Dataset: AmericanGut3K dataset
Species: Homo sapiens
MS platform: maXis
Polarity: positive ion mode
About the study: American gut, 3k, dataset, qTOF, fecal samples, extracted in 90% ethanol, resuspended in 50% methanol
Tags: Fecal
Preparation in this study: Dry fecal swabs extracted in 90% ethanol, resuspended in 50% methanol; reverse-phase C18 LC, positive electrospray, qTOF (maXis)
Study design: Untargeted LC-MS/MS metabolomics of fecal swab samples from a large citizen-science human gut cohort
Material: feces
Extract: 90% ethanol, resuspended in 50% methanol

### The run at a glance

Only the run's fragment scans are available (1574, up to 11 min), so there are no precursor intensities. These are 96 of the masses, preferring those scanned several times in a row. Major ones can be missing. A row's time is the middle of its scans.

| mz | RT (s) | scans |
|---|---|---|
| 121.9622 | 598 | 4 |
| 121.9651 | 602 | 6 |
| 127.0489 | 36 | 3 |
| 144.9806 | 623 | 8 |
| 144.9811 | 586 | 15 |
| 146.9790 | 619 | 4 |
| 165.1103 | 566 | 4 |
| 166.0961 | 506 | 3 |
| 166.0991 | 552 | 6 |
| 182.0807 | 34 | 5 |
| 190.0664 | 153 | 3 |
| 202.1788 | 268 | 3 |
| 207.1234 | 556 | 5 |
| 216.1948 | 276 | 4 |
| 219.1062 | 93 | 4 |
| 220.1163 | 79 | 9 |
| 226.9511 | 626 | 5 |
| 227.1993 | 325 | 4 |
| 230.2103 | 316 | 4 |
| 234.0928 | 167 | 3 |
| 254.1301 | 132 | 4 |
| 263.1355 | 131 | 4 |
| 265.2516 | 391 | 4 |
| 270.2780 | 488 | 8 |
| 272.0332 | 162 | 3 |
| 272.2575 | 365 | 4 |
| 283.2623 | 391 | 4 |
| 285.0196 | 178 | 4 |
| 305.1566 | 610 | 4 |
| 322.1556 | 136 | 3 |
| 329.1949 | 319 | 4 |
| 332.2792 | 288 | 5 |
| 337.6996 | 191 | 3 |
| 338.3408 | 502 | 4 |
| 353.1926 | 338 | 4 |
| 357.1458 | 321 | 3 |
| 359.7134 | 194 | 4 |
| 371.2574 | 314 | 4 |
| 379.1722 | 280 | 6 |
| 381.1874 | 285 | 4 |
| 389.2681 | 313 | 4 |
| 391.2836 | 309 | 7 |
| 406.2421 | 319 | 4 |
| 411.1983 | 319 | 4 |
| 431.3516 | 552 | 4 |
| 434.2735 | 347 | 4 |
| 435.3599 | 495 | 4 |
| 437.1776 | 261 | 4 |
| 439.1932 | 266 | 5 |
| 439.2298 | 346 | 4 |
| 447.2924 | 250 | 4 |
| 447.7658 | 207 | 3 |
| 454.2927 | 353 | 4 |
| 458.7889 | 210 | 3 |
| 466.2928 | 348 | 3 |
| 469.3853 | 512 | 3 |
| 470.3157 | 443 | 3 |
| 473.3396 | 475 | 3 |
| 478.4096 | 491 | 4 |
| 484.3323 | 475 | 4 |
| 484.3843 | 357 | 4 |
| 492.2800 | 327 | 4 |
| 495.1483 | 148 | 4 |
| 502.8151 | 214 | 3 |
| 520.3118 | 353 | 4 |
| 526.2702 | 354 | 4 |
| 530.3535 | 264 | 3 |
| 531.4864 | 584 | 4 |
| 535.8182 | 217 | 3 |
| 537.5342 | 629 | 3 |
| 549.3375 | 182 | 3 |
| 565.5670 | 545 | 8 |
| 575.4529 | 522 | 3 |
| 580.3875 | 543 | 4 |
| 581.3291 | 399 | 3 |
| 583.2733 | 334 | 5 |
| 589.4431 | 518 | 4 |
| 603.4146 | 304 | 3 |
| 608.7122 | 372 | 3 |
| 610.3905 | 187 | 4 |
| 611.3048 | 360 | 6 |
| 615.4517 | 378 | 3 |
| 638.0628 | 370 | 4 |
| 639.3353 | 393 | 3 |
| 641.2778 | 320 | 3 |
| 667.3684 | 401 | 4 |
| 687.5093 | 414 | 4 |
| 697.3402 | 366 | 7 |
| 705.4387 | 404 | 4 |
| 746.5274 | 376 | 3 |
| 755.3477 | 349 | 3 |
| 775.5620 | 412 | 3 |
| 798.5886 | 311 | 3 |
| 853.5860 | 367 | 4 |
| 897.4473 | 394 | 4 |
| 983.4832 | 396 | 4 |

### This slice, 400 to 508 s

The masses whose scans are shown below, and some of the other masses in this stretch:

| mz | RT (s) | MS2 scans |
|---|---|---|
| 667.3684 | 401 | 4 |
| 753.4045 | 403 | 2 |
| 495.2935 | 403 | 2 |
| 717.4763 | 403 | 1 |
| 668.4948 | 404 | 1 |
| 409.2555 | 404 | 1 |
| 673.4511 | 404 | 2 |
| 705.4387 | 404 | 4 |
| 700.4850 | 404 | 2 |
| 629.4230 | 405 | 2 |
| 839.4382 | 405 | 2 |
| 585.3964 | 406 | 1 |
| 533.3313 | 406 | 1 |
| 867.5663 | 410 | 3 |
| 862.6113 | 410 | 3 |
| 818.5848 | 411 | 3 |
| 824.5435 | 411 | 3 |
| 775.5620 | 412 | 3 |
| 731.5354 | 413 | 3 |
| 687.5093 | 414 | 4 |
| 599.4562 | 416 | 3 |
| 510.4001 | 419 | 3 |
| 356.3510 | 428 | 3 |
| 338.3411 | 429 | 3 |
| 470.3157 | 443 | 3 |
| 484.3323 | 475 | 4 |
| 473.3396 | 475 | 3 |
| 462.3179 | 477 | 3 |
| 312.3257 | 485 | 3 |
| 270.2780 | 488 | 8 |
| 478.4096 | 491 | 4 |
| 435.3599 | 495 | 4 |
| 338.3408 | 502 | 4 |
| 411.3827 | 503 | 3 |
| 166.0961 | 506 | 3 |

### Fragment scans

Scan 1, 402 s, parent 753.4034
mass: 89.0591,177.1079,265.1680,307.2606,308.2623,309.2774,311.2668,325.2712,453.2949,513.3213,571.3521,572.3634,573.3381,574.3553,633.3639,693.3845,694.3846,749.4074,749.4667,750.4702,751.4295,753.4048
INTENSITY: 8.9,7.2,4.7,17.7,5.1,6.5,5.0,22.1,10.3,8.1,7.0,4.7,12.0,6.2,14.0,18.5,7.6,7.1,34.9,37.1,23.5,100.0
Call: Mass differences fit C6H12O6 to 573.3381. By mass alone: 89.0591 C4H9O2+. Often a marker: 89.0591 (polyethylene glycol unit); isomers are possible. No formula scored well. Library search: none.

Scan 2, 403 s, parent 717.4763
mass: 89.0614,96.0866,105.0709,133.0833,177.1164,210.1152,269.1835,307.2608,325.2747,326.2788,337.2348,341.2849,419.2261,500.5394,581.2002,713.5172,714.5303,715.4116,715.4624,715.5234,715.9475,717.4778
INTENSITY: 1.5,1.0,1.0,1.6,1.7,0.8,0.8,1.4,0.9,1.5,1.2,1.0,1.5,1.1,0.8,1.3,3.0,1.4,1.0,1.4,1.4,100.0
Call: Tentative composition C38H69O12+. This scan alone may not settle the call.

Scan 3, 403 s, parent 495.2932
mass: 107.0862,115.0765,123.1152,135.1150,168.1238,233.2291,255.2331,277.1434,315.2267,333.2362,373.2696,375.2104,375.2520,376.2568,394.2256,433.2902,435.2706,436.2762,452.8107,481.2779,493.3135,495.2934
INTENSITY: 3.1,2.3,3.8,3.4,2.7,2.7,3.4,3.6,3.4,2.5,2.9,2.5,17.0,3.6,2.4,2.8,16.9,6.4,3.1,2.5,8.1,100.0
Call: Mass differences fit C2H4O2 to 435.2706, C6H10O5 to 333.2362, C6H12O6 to 315.2267. By mass alone: 123.1152 C9H15+. No formula scored well. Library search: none.

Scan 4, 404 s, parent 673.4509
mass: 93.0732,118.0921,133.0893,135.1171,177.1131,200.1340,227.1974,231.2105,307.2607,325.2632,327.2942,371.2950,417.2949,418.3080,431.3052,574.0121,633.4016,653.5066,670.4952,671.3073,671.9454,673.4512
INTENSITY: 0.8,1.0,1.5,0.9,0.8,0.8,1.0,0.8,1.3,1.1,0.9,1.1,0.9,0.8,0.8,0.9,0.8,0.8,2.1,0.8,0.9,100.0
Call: Tentative composition C36H65O11+. This scan alone may not settle the call.

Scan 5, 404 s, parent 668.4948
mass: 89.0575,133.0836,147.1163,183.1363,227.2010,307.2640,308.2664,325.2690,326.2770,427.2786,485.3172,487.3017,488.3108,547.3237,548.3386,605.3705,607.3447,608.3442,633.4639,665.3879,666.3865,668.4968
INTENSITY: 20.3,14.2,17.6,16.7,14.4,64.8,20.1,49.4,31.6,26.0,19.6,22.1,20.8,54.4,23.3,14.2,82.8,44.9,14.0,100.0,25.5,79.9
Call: Tentative composition C34H70NO11+. This spectrum alone may not be enough to confirm it.

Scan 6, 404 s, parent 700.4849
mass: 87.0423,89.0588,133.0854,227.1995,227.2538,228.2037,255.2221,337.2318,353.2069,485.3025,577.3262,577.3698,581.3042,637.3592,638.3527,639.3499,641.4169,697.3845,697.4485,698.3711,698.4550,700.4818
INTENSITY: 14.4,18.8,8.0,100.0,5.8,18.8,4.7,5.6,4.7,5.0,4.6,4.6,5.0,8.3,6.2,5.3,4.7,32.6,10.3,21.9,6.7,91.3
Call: Tentatively CCCCCCCCCCCC(=O)OCCOCCOCCOCCOCCOCCOCCOCCOCCOCCOC(C)=O or a related isomer (C34H66O13, [M+NH4]+). This scan alone may not settle the call.
Fragment ions:
700.4818 C34H70NO13+ (precursor)
353.2069 C23H29O3+
227.1995 C14H27O2+
133.0854 C6H13O3+
89.0588 C4H9O2+

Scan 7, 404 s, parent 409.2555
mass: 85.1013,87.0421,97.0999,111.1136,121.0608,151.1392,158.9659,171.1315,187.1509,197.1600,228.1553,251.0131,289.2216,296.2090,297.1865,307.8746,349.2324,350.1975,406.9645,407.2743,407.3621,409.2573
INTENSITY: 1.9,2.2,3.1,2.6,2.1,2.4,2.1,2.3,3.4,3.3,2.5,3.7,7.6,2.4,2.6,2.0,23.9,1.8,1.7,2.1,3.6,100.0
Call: Mass differences fit C2H4O2 to 349.2324. By mass alone: 97.0999 C7H13+, 85.1013 C6H13+. No formula scored well. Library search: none.

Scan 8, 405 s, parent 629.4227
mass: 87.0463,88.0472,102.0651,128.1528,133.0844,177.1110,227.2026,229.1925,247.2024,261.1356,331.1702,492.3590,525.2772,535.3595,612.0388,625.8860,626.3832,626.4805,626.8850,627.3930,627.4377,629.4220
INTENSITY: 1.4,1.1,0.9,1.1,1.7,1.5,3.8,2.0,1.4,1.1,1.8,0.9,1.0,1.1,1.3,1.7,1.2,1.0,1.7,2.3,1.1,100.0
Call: Tentative composition C34H61O10+. This scan alone may not settle the call.

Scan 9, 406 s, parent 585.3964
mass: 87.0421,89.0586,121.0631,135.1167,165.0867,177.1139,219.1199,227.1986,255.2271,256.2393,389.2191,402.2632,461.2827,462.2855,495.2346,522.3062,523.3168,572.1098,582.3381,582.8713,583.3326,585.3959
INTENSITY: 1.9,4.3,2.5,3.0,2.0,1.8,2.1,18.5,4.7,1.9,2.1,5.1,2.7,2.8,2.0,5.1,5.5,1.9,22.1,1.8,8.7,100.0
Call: Tentative composition C30H58NaO9+. This spectrum alone may not be enough to confirm it.

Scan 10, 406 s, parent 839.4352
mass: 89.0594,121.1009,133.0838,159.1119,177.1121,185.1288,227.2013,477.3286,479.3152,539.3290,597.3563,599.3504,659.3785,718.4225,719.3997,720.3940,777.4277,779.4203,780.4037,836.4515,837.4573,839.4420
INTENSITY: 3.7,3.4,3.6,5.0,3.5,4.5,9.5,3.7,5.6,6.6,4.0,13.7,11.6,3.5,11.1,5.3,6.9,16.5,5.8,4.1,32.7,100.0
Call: By mass alone: 121.1009 C9H13+, 89.0594 C4H9O2+. No formula scored well. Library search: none.

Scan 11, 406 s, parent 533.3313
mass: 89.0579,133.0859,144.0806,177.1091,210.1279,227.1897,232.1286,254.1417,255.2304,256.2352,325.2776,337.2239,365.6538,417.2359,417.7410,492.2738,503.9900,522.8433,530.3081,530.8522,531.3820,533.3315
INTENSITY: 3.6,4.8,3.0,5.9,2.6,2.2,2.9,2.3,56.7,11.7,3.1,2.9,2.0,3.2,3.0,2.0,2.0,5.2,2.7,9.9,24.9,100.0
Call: By mass alone: 144.0806 C10H10N+, 133.0859 C6H13O3+. No formula scored well. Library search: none.

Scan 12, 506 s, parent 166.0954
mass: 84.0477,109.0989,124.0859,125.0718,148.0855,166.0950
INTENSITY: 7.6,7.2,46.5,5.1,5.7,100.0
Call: Tentative composition C6H13N3NaO+. This scan alone may not settle the call.
Fragment ions:
166.0950 C6H13N3NaO+ (precursor)
124.0859 C6H10N3+

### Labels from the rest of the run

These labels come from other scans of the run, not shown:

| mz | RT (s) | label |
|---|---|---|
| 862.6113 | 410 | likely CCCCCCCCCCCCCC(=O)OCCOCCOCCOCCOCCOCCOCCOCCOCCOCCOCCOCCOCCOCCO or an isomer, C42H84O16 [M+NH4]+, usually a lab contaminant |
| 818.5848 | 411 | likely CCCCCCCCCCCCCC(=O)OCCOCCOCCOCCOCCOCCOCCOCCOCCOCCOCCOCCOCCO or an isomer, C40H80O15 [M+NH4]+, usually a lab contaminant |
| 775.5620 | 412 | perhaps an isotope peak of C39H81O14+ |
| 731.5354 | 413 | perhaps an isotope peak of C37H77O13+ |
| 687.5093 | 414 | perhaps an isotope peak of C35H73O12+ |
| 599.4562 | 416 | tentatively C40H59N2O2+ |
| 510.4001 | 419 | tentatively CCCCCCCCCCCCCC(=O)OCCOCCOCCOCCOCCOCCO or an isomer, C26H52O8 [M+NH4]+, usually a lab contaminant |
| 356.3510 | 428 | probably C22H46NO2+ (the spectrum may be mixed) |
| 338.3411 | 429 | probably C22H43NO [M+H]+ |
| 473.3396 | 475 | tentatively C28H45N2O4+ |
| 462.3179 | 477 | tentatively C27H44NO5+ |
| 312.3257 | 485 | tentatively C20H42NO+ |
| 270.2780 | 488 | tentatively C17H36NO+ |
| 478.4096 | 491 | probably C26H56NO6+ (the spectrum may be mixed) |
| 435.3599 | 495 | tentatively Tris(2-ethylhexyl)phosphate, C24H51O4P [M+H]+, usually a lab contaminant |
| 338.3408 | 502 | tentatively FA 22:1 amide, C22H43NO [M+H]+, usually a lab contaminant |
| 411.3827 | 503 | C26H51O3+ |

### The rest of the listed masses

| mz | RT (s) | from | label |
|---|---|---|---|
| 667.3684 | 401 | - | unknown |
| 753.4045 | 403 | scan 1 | unknown |
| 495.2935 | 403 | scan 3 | unknown |
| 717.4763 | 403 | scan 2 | tentatively C38H69O12+, in a PEG-type series, so probably a contaminant |
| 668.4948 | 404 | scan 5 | tentatively C34H70NO11+ |
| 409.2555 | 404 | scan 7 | unknown |
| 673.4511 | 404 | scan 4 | tentatively C36H65O11+, in a PEG-type series, so probably a contaminant |
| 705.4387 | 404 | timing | probably [M+Na]+ of the molecule that gives 700.4850 (C34H66O13), usually a lab contaminant |
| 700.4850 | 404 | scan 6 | tentatively CCCCCCCCCCCC(=O)OCCOCCOCCOCCOCCOCCOCCOCCOCCOCCOC(C)=O or an isomer, C34H66O13 [M+NH4]+, usually a lab contaminant |
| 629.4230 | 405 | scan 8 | tentatively C34H61O10+, in a PEG-type series, so probably a contaminant |
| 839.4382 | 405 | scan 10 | unknown |
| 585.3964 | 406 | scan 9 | tentatively C30H58NaO9+, in a PEG-type series, so probably a contaminant |
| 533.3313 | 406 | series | probably a PEG-type polymer or detergent, in a series 44.026 Da apart in neutral mass |
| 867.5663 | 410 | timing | probably [M+Na]+ of the molecule that gives 862.6113 (C42H84O16), usually a lab contaminant |
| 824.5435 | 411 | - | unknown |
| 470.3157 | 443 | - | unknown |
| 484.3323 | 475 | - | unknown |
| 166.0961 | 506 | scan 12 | tentatively C6H13N3NaO+ |

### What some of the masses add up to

- At 404 s, 2 masses probably come from one molecule, tentatively CCCCCCCCCCCC(=O)OCCOCCOCCOCCOCCOCCOCCOCCOCCOCCOC(C)=O or an isomer (C34H66O13), usually a lab contaminant: 700.4850 [M+NH4]+ and 705.4387 [M+Na]+.
- At 410 s, 2 masses probably come from one molecule, likely CCCCCCCCCCCCCC(=O)OCCOCCOCCOCCOCCOCCOCCOCCOCCOCCOCCOCCOCCOCCO or an isomer (C42H84O16), usually a lab contaminant: 862.6113 [M+NH4]+ and 867.5663 [M+Na]+.